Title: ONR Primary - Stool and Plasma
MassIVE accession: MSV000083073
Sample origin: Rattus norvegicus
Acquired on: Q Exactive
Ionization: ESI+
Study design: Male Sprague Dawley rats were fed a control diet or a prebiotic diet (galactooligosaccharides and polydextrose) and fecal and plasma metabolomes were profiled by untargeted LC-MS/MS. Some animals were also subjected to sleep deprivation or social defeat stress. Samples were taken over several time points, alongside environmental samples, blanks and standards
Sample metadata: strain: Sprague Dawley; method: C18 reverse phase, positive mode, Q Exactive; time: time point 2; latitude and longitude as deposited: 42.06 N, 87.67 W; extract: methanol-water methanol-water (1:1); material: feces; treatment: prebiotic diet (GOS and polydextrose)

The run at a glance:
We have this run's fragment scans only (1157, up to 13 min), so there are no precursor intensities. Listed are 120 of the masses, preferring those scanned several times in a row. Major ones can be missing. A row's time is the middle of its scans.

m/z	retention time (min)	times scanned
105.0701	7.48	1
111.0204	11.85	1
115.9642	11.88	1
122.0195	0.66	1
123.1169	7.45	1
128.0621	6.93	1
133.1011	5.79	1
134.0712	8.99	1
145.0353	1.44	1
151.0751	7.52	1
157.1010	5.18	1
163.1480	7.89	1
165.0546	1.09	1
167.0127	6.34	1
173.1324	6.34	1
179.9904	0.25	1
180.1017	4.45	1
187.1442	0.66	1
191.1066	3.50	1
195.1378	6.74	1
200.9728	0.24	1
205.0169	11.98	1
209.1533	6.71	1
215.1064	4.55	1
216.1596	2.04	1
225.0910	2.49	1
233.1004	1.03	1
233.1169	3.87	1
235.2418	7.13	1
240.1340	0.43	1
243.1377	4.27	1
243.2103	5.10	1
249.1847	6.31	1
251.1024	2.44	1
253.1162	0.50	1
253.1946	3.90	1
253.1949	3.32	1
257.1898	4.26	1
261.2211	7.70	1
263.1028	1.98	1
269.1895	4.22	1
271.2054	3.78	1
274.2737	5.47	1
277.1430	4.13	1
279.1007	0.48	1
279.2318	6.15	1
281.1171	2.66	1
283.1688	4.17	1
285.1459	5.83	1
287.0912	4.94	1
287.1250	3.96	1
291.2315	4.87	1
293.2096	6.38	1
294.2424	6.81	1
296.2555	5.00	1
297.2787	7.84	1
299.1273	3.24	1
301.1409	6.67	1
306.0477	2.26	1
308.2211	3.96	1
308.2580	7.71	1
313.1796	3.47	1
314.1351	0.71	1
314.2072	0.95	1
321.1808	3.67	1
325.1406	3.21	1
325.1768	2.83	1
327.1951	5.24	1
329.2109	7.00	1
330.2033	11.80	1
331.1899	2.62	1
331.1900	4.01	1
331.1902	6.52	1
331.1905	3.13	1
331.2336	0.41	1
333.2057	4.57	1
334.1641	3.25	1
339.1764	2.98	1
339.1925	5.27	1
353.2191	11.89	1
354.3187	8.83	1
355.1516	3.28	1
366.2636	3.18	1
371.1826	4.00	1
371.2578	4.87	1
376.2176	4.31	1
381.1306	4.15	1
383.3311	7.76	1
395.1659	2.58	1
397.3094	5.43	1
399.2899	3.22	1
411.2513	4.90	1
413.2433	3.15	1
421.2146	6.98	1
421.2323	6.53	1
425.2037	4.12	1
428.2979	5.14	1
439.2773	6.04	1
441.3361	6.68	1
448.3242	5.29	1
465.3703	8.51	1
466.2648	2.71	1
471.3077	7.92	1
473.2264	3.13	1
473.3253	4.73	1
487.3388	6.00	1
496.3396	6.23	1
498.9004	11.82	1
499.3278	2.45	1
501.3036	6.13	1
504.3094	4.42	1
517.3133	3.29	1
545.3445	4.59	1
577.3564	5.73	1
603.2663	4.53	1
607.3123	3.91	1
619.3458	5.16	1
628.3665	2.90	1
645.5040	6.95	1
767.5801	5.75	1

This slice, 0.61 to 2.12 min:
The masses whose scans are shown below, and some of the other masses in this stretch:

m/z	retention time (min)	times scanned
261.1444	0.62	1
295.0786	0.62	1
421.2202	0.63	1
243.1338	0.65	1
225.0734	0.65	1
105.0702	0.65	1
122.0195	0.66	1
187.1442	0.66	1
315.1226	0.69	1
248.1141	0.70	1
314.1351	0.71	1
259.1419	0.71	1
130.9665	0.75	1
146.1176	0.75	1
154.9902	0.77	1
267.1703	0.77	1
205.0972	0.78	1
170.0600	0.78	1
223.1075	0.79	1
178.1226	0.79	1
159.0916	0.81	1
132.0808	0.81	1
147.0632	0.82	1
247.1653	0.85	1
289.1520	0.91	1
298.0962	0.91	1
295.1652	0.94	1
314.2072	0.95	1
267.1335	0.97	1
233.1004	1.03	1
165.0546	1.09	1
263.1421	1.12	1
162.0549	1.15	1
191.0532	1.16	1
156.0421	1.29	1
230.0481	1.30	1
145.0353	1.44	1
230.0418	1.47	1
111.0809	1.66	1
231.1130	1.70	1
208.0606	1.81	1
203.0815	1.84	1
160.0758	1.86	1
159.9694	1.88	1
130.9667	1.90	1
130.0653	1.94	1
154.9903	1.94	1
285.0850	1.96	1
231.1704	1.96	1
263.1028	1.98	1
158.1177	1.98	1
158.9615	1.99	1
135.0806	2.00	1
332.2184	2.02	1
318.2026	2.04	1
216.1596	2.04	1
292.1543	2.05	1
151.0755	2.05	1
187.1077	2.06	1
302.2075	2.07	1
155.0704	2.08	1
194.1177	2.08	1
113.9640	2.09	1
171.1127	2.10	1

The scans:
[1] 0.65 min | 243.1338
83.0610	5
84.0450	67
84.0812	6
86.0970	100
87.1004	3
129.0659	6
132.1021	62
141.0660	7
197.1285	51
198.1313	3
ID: Composition C11H19N2O4+; not identified further.
Assigned peaks:
  m/z 83.0610 C4H7N2+ (C7H12O4 lost)
  m/z 84.0450 C4H6NO+ (C7H13NO3 lost)
  m/z 84.0812 C5H10N+ (C6H9NO4 lost)
  m/z 86.0970 C5H12N+ (C6H7NO4 lost)
  m/z 129.0659 C5H9N2O2+ (C6H10O2 lost)
  m/z 132.1021 C6H14NO2+ (C5H5NO2 lost)
  m/z 141.0660 C6H9N2O2+ (C5H10O2 lost)
  m/z 197.1285 C10H17N2O2+ (CH2O2 lost)

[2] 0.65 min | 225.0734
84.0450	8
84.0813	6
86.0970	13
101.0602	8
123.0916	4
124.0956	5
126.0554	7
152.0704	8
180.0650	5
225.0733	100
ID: Small ions: 152.0704 C8H10NO2+, 101.0602 C5H9O2+, 84.0450 C4H6NO+. Possible markers: 84.0450 (glutamate or glutamine fragment).

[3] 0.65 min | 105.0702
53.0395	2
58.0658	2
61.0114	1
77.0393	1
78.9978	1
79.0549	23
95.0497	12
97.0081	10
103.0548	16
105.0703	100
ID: Composition C8H9+; not identified further.

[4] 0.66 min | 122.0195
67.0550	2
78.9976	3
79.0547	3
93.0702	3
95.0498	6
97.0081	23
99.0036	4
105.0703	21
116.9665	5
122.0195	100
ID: No confident match or formula.

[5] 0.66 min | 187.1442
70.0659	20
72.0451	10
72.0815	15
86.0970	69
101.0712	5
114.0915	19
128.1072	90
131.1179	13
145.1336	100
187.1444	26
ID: Likely formula C9H18N2O2 ([M+H]+, ion C9H19N2O2+). Class: Carboxylic acids and derivatives.
Possible structures for C9H18N2O2 [M+H]+ (probability):
  N-(5-acetamidopentyl)acetamide, CC(=O)NCCCCCNC(C)=O 14%
  N-(4-acetamidobutyl)propanamide, CCC(=O)NCCCCNC(C)=O (in silico) 5%
  not listed 81%
Assigned peaks:
  m/z 70.0659 C4H8N+ (C5H11NO2 lost)
  m/z 72.0451 C3H6NO+ (C6H13NO lost)
  m/z 72.0815 C4H10N+ (C5H9NO2 lost)
  m/z 86.0970 C5H12N+ (C4H7NO2 lost)
  m/z 101.0712 C4H9N2O+ (C5H10O lost)
  m/z 114.0915 C6H12NO+ (C3H7NO lost)
  m/z 128.1072 C7H14NO+ (C2H5NO lost)
  m/z 131.1179 C6H15N2O+ (C3H4O lost)
  m/z 145.1336 C7H17N2O+ (C2H2O lost)
  m/z 187.1444 precursor

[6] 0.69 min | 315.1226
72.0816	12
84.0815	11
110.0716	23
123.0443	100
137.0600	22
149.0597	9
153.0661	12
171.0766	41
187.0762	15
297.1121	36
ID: Precursor loses H2O to 297.1121. Small ions: 171.0766 C7H11N2O3+, 153.0661 C7H9N2O2+, 137.0600 C8H9O2+, 123.0443 C7H7O2+, 110.0716 C5H8N3+. Possible markers: 110.0716 (histidine immonium).

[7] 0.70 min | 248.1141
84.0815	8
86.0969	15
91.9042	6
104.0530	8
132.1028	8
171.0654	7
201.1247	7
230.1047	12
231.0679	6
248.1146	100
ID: Best ion formula, uncertain: C11H14N5O2+. This ion alone may not settle the call.

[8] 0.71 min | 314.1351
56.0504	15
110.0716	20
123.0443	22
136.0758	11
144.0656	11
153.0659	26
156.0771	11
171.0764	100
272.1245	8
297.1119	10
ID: Ranked ion formulas (unconfirmed): C13H20N3O6+, score 0.57. The first would be C13H19N3O6 as [M+H]+. Under C13H20N3O6+: assigned product ions: 272.1245 C11H18N3O5+, 171.0764 C7H11N2O3+, 156.0771 C6H10N3O2+, 153.0659 C7H9N2O2+, 144.0656 C6H10NO3+, 136.0758 C8H10NO+, 123.0443 C7H7O2+, 110.0716 C5H8N3+, 56.0504 C3H6N+.

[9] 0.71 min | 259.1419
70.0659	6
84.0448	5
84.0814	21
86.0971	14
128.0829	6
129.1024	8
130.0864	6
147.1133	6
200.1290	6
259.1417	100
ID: Best ion formula, uncertain: C13H20N2NaO2+. This ion alone may not settle the call.
Assigned peaks:
  m/z 70.0659 C4H8N+ (C9H12NNaO2 lost)
  m/z 84.0448 C4H6NO+ (C9H14NNaO lost)
  m/z 84.0814 C5H10N+ (C8H10NNaO2 lost)
  m/z 86.0971 C5H12N+ (C8H8NNaO2 lost)
  m/z 129.1024 C6H13N2O+ (C7H7NaO lost)
  m/z 130.0864 C6H12NO2+ (C7H8NNa lost)
  m/z 147.1133 C6H15N2O2+ (C7H5Na lost)
  m/z 200.1290 C11H17N2Na+•
  m/z 259.1417 precursor

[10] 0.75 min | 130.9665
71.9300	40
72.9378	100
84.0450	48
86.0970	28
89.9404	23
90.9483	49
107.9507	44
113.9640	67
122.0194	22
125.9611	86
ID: Likely inorganic or metal-containing ion.

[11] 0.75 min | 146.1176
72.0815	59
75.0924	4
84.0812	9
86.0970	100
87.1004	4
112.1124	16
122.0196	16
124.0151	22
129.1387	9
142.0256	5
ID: Composition C7H16NO2+; not identified further. Class: Carboxylic acids and derivatives.
Assigned peaks:
  m/z 72.0815 C4H10N+ (C3H6O2 lost)
  m/z 84.0812 C5H10N+ (C2H6O2 lost)
  m/z 86.0970 C5H12N+ (C2H4O2 lost)

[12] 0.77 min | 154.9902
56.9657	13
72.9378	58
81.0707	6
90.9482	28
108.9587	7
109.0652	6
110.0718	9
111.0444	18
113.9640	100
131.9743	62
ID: Likely inorganic or metal-containing ion.

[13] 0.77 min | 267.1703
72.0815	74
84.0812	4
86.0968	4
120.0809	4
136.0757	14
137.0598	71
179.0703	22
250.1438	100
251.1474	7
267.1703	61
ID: [M+H]+ of C14H22N2O3, probably COc1cc(CCC(=O)NCCCCN)ccc1O. Class: Phenols.
Possible structures for C14H22N2O3 [M+H]+ (probability):
  COc1cc(CCC(=O)NCCCCN)ccc1O 76%
  not listed 24%
Assigned peaks:
  m/z 72.0815 C4H10N+ (piece *CCCCN)
  m/z 86.0968 C5H12N+ (C9H11NO3 lost)
  m/z 120.0809 C8H10N+ (C6H13NO3 lost)
  m/z 136.0757 C8H10NO+ (C6H13NO2 lost)
  m/z 137.0598 C8H9O2+ (piece *Cc1ccc(O)c(OC)c1)
  m/z 179.0703 C10H11O3+ (piece *C(=O)CCc1ccc(O)c(OC)c1)
  m/z 250.1438 C14H20NO3+ (NH3 lost)
  m/z 267.1703 precursor

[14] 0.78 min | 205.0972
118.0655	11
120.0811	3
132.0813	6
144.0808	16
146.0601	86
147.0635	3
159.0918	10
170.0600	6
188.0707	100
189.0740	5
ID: Putatively Tryptophan (C11H12N2O2, [M+H]+): NC(Cc1c[nH]c2ccccc12)C(=O)O Ambiguous: O=C(O)CNCc1c[nH]c2ccccc12 fits too.
Assigned peaks:
  m/z 118.0655 C8H8N+ (C3H5NO2 lost)
  m/z 132.0813 C9H10N+ (C2H3NO2 lost)
  m/z 144.0808 C10H10N+ (CH3NO2 lost)
  m/z 146.0601 C9H8NO+ (C2H5NO lost)
  m/z 159.0918 C10H11N2+ (CH2O2 lost)
  m/z 170.0600 C11H8NO+ (H2O + NH3 lost)
  m/z 188.0707 C11H10NO2+ (NH3 lost)

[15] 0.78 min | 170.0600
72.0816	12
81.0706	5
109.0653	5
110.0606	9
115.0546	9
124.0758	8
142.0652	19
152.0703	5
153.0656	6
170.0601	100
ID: [M+H-H2O]+ of C11H9NO2; a weak lead is Indoleacrylic acid, O=C(O)C=Cc1c[nH]c2ccccc12 or something close to it.

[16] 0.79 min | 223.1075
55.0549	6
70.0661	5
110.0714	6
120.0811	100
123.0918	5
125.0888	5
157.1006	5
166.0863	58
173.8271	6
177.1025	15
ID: [M+H]+ of C11H14N2O3: Glycyl-phenylalanine, NCC(=O)NC(Cc1ccccc1)C(=O)O, or an isomer much like it.
Assigned peaks:
  m/z 55.0549 C4H7+ (C7H8N2O3 lost)
  m/z 70.0661 C4H8N+ (C7H7NO3 lost)
  m/z 120.0811 C8H10N+ (C3H5NO3 lost)
  m/z 123.0918 C7H11N2+ (C4H4O3 lost)
  m/z 166.0863 C9H12NO2+ (C2H3NO lost)
  m/z 177.1025 C10H13N2O+ (CH2O2 lost)

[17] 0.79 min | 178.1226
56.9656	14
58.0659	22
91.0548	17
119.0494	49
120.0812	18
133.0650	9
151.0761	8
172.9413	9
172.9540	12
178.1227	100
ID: Likely formula C11H15NO ([M+H]+, ion C11H16NO+).
Assigned peaks:
  m/z 58.0659 C3H8N+ (C8H8O lost)
  m/z 91.0548 C7H7+ (C4H9NO lost)
  m/z 119.0494 C8H7O+ (C3H9N lost)
  m/z 120.0812 C8H10N+ (C3H6O lost)
  m/z 133.0650 C9H9O+ (C2H7N lost)
  m/z 178.1227 precursor

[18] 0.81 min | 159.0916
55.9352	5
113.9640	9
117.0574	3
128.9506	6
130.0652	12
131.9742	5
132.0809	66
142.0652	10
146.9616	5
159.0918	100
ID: Composition C10H11N2+; not identified further.
Assigned peaks:
  m/z 130.0652 C9H8N+ (CH3N lost)
  m/z 132.0809 C9H10N+ (HCN lost)
  m/z 142.0652 C10H8N+ (NH3 lost)
  m/z 159.0918 precursor

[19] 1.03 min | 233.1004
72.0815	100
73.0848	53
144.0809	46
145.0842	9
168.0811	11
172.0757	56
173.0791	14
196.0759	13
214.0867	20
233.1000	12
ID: Composition C13H14NO3+; not identified further. What was isolated is the M+1 isotope of that ion.

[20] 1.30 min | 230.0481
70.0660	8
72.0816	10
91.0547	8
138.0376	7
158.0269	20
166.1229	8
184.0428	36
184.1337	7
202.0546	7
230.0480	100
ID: Best ion formula, uncertain: C9H12NO4S+. This spectrum alone may not be enough to confirm it.
Assigned peaks:
  m/z 70.0660 C4H8N+ (C5H4O4S lost)
  m/z 91.0547 C7H7+ (C2H5NO4S lost)
  m/z 138.0376 C7H8NS+ (C2H4O4 lost)
  m/z 158.0269 C6H8NO2S+ (C3H4O2 lost)
  m/z 184.0428 C8H10NO2S+ (CH2O2 lost)
  m/z 230.0480 precursor

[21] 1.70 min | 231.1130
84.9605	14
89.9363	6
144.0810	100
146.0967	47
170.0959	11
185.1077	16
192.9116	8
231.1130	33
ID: Likely formula C13H14N2O2 ([M+H]+, ion C13H15N2O2+).
Assigned peaks:
  m/z 144.0810 C10H10N+ (C3H5NO2 lost)
  m/z 146.0967 C10H12N+ (C3H3NO2 lost)
  m/z 170.0959 C12H12N+ (CH3NO2 lost)
  m/z 185.1077 C12H13N2+ (CH2O2 lost)
  m/z 231.1130 precursor

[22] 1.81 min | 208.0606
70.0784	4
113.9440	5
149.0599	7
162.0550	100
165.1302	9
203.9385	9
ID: Likely formula C10H9NO4 ([M+H]+, ion C10H10NO4+).
Assigned peaks:
  m/z 149.0599 C9H9O2+ (CHNO2 lost)
  m/z 162.0550 C9H8NO2+ (CH2O2 lost)

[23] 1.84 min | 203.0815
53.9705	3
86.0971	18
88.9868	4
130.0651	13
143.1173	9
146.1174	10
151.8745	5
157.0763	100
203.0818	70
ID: Likely formula C11H10N2O2 ([M+H]+, ion C11H11N2O2+).
Assigned peaks:
  m/z 130.0651 C9H8N+ (C2H3NO2 lost)
  m/z 157.0763 C10H9N2+ (CH2O2 lost)
  m/z 203.0818 precursor

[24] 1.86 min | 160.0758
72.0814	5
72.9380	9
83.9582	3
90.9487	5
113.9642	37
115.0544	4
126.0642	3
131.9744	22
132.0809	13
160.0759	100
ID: Composition C10H10NO+; not identified further. A better scan would help confirm this.

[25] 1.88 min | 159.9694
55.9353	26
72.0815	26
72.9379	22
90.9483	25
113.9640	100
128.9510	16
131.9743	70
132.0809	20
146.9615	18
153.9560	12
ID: Likely inorganic or metal-containing ion.

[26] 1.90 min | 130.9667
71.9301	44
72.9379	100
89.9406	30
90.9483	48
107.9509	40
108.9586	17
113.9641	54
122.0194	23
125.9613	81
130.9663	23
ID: Likely inorganic or metal-containing ion.

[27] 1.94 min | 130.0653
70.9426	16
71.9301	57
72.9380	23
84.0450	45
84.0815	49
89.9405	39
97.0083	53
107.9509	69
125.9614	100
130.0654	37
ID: Best ion formula, uncertain: C9H8N+. Some main peaks are unassigned, so the spectrum may be mixed.

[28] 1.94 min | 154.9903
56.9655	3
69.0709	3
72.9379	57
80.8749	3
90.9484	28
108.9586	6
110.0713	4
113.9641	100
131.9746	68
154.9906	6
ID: Likely inorganic or metal-containing ion.

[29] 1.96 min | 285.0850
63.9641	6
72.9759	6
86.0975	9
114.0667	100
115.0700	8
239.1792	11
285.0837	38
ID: Composition C13H14N2NaO4+; not identified further. This ion alone may not settle the call.

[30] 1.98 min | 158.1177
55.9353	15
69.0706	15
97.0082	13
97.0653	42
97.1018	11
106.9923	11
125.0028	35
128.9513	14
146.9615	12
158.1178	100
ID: Composition C8H16NO2+; not identified further. A better scan would help confirm this.

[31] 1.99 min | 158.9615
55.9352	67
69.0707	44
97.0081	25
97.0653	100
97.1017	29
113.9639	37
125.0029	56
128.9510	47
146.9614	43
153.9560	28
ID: Likely salt cluster ion. A better scan would help confirm this.

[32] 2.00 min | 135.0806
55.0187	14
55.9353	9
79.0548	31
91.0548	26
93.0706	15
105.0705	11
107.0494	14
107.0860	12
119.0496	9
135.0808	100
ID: Composition C9H11O+; not identified further.
Possible structures for C9H12O2 [M+H-H2O]+ (probability):
  3a-hydroxy-5,6,7,7a-tetrahydro-4H-inden-1-one, O=C1C=CC2(O)CCCCC12 5%
  7-hydroxy-3a,4,5,6,7,7a-hexahydroinden-1-one, O=C1C=CC2CCCC(O)C12 3%
  3-(cyclohexen-1-yl)prop-2-enoic acid, O=C(O)C=CC1=CCCCC1 3%
  not listed 89%
Assigned peaks:
  m/z 55.0187 C3H3O+ (C6H8 lost)
  m/z 79.0548 C6H7+ (C3H4O lost)
  m/z 91.0548 C7H7+ (C2H4O lost)
  m/z 93.0706 C7H9+ (C2H2O lost)
  m/z 105.0705 C8H9+ (CH2O lost)
  m/z 107.0494 C7H7O+ (C2H4 lost)
  m/z 107.0860 C8H11+ (CO lost)
  m/z 119.0496 C8H7O+ (CH4 lost)
  m/z 135.0808 precursor

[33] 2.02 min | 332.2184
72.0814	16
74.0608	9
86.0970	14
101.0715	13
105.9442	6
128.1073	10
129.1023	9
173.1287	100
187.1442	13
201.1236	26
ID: Likely formula C15H29N3O5 ([M+H]+, ion C15H30N3O5+).
Possible structures for C15H29N3O5 [M+H]+ (probability):
  Thr-Val-Leu, CC(C)CC(NC(=O)C(NC(=O)C(N)C(C)O)C(C)C)C(=O)O 21%
  Thr-Val-Ile, CCC(C)C(NC(=O)C(NC(=O)C(N)C(C)O)C(C)C)C(=O)O 9%
  not listed 70%
Assigned peaks:
  m/z 72.0814 C4H10N+
  m/z 74.0608 C3H8NO+
  m/z 86.0970 C5H12N+
  m/z 101.0715 C4H9N2O+
  m/z 128.1073 C7H14NO+
  m/z 129.1023 C6H13N2O+
  m/z 173.1287 C8H17N2O2+ (C7H13NO3 lost)
  m/z 187.1442 C9H19N2O2+ (C6H11NO3 lost)
  m/z 201.1236 C9H17N2O3+ (C6H13NO2 lost)

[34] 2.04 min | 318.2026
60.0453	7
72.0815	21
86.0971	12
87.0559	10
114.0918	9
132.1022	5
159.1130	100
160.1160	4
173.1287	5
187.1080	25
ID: Likely formula C14H27N3O5 ([M+H]+, ion C14H28N3O5+).
Possible structures for C14H27N3O5 [M+H]+ (probability):
  Ser-Val-Leu, CC(C)CC(NC(=O)C(NC(=O)C(N)CO)C(C)C)C(=O)O 15%
  Ser-Val-Ile, CCC(C)C(NC(=O)C(NC(=O)C(N)CO)C(C)C)C(=O)O 12%
  not listed 73%
Assigned peaks:
  m/z 60.0453 C2H6NO+
  m/z 72.0815 C4H10N+
  m/z 86.0971 C5H12N+
  m/z 87.0559 C3H7N2O+
  m/z 114.0918 C6H12NO+
  m/z 132.1022 C6H14NO2+ (C8H14N2O3 lost)
  m/z 159.1130 C7H15N2O2+ (C7H13NO3 lost)
  m/z 173.1287 C8H17N2O2+ (C6H11NO3 lost)
  m/z 187.1080 C8H15N2O3+ (C6H13NO2 lost)

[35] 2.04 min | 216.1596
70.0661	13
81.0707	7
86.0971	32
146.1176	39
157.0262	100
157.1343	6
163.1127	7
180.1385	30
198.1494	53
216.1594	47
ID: Best ion formula, uncertain: C11H22NO3+.
Assigned peaks:
  m/z 70.0661 C4H8N+ (C7H14O3 lost)
  m/z 81.0707 C6H9+ (C5H13NO3 lost)
  m/z 86.0971 C5H12N+ (C6H10O3 lost)
  m/z 146.1176 C7H16NO2+ (C4H6O lost)
  m/z 163.1127 C11H15O+ (2 H2O + NH3 lost)
  m/z 180.1385 C11H18NO+ (2 H2O lost)
  m/z 198.1494 C11H20NO2+ (H2O lost)
  m/z 216.1594 precursor

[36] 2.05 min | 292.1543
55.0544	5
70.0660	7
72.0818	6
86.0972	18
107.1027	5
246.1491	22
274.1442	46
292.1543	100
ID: Best ion formula, uncertain: C16H22NO4+.
Assigned peaks:
  m/z 55.0544 C4H7+
  m/z 70.0660 C4H8N+
  m/z 72.0818 C4H10N+
  m/z 86.0972 C5H12N+
  m/z 246.1491 C15H20NO2+ (CH2O2 lost)
  m/z 274.1442 C16H20NO3+ (H2O lost)
  m/z 292.1543 precursor

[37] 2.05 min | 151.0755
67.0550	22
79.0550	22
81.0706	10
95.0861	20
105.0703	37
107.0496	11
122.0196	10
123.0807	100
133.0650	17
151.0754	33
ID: Composition C9H11O2+; not identified further.
Possible structures for C9H12O3 [M+H-H2O]+ (probability):
  4-(cyclopenten-1-yl)-4-oxobutanoic acid, O=C(O)CCC(=O)C1=CCCC1 12%
  3-(4-oxocyclohex-2-en-1-yl)propanoic acid, O=C(O)CCC1C=CC(=O)CC1 8%
  not listed 80%
Assigned peaks:
  m/z 67.0550 C5H7+ (C4H4O2 lost)
  m/z 79.0550 C6H7+ (C3H4O2 lost)
  m/z 81.0706 C6H9+ (C3H2O2 lost)
  m/z 95.0861 C7H11+ (C2O2 lost)
  m/z 105.0703 C8H9+ (CH2O2 lost)
  m/z 107.0496 C7H7O+ (C2H4O lost)
  m/z 123.0807 C8H11O+ (CO lost)
  m/z 133.0650 C9H9O+ (H2O lost)
  m/z 151.0754 precursor

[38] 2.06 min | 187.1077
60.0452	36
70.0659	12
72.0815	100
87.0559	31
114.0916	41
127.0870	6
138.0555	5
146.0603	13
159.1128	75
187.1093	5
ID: Composition C8H15N2O3+; not identified further.
Possible structures for C8H14N2O3 [M+H]+ (probability):
  3-(hydroxymethyl)-6-propan-2-ylpiperazine-2,5-dione, CC(C)C1NC(=O)C(CO)NC1=O 33%
  not listed 67%
Assigned peaks:
  m/z 60.0452 C2H6NO+ (C6H9NO2 lost)
  m/z 70.0659 C4H8N+ (C4H7NO3 lost)
  m/z 72.0815 C4H10N+ (C4H5NO3 lost)
  m/z 87.0559 C3H7N2O+ (C5H8O2 lost)
  m/z 114.0916 C6H12NO+ (C2H3NO2 lost)
  m/z 127.0870 C6H11N2O+ (C2H4O2 lost)
  m/z 138.0555 C7H8NO2+
  m/z 159.1128 C7H15N2O2+ (CO lost)
  m/z 187.1093 precursor

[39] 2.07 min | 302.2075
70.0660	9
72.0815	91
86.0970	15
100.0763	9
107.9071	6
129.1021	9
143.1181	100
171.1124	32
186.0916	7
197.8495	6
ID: Likely formula C14H27N3O4 ([M+H]+, ion C14H28N3O4+).
Possible structures for C14H27N3O4 [M+H]+ (probability):
  Ala-Val-Ile, CCC(C)C(NC(=O)C(NC(=O)C(C)N)C(C)C)C(=O)O 17%
  Ala-Val-Leu, CC(C)CC(NC(=O)C(NC(=O)C(C)N)C(C)C)C(=O)O 12%
  not listed 71%
Assigned peaks:
  m/z 70.0660 C4H8N+
  m/z 72.0815 C4H10N+
  m/z 86.0970 C5H12N+
  m/z 100.0763 C5H10NO+
  m/z 129.1021 C6H13N2O+ (C8H15NO3 lost)
  m/z 143.1181 C7H15N2O+ (C7H13NO3 lost)
  m/z 171.1124 C8H15N2O2+ (C6H13NO2 lost)

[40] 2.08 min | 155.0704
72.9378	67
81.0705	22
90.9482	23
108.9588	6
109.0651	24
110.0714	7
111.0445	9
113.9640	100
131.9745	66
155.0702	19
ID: Composition C8H11O3+; not identified further. Some main peaks are unassigned, so the spectrum may be mixed.

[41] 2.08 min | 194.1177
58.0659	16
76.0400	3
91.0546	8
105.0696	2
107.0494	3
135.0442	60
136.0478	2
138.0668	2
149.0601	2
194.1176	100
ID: [M]+ of C11H16NO2; best candidate, uncertain: (4-carboxyphenyl)methyl-trimethylazanium, C[N+](C)(C)Cc1ccc(C(=O)O)cc1.
Possible structures for C11H16NO2 [M]+ (probability):
  (4-carboxyphenyl)methyl-trimethylazanium, C[N+](C)(C)Cc1ccc(C(=O)O)cc1 55%
  (3-carboxyphenyl)methyl-trimethylazanium, C[N+](C)(C)Cc1cccc(C(=O)O)c1 6%
  not listed 39%
Assigned peaks:
  m/z 58.0659 C3H8N+ (C8H8O2 lost)
  m/z 76.0400 C2H6NO2+ (C9H10 lost)
  m/z 91.0546 C7H7+ (C4H9NO2 lost)
  m/z 107.0494 C7H7O+ (C4H9NO lost)
  m/z 135.0442 C8H7O2+ (C3H9N lost)
  m/z 194.1176 precursor

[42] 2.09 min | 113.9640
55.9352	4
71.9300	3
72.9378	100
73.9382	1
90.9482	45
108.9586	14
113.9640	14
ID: Reads as iron adduct ion (FeC2H4NO+).

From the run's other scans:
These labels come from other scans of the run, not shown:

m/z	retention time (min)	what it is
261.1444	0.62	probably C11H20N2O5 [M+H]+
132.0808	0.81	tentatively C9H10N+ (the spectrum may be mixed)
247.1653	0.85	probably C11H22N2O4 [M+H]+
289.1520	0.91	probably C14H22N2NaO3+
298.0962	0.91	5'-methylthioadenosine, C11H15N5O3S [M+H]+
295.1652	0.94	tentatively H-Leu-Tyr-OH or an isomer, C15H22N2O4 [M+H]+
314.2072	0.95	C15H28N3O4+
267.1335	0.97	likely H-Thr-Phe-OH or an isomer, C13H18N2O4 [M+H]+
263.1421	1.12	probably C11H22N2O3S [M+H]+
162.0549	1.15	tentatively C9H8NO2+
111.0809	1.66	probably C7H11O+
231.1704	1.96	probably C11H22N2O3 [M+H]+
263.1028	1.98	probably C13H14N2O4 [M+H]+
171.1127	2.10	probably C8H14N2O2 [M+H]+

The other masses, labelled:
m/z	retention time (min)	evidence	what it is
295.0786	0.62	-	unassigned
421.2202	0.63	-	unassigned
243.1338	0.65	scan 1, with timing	probably [M+H-H2O]+ of the molecule that gives 261.1444 (C11H20N2O5)
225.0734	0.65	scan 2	unassigned
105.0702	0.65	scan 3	probably C8H9+
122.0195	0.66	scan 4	unassigned
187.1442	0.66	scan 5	probably C9H18N2O2 [M+H]+
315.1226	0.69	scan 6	unassigned
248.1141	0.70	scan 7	tentatively C11H14N5O2+
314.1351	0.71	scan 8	unassigned
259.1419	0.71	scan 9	tentatively C13H20N2NaO2+
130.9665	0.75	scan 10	probably an inorganic or metal-containing ion
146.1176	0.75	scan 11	C7H16NO2+
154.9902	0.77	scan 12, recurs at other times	probably an inorganic or metal-containing ion (perhaps background, or a peak's tail)
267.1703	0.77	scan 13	likely COc1cc(CCC(=O)NCCCCN)ccc1O, C14H22N2O3 [M+H]+
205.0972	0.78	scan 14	putatively Tryptophan or an isomer, C11H12N2O2 [M+H]+
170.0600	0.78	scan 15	tentatively Indoleacrylic acid or an isomer, C11H9NO2 [M+H-H2O]+
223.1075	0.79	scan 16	Glycyl-phenylalanine or an isomer, C11H14N2O3 [M+H]+
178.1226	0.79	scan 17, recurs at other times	probably C11H15NO [M+H]+ (perhaps background, or a peak's tail)
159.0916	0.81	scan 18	C10H11N2+
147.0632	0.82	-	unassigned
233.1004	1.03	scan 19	perhaps an isotope peak of C13H14NO3+
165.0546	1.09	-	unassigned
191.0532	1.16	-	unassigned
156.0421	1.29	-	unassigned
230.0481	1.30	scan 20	tentatively C9H12NO4S+
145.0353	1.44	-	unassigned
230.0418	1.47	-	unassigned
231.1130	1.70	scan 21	probably C13H14N2O2 [M+H]+
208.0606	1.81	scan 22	probably C10H9NO4 [M+H]+
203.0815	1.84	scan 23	probably C11H10N2O2 [M+H]+
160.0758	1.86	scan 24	probably C10H10NO+
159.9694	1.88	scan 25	probably an inorganic or metal-containing ion
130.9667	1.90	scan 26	probably an inorganic or metal-containing ion
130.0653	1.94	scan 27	tentatively C9H8N+ (the spectrum may be mixed)
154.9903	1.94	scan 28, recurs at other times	probably an inorganic or metal-containing ion (perhaps background, or a peak's tail)
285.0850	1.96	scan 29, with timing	probably [M+Na]+ of the molecule that gives 263.1028 (C13H14N2O4)
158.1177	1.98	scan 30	probably C8H16NO2+
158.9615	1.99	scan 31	probably a salt cluster ion
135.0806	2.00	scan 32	C9H11O+
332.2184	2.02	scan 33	probably C15H29N3O5 [M+H]+
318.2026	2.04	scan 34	probably C14H27N3O5 [M+H]+
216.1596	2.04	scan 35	tentatively C11H22NO3+
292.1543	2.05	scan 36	tentatively C16H22NO4+
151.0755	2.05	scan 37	C9H11O2+
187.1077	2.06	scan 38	C8H15N2O3+
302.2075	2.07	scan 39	probably C14H27N3O4 [M+H]+
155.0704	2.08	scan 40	probably C8H11O3+ (the spectrum may be mixed)
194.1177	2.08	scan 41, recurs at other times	tentatively (4-carboxyphenyl)methyl-trimethylazanium, C11H16NO2 [M]+, usually a lab contaminant (perhaps background, or a peak's tail)
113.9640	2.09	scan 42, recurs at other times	probably an iron adduct ion (perhaps background, or a peak's tail)

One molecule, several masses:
- At 0.62 min, 2 masses probably come from one molecule, C11H20N2O5: 261.1444 [M+H]+ and 243.1338 [M+H-H2O]+.
- At 1.98 min, 2 masses probably come from one molecule, C13H14N2O4: 263.1028 [M+H]+ and 285.0850 [M+Na]+.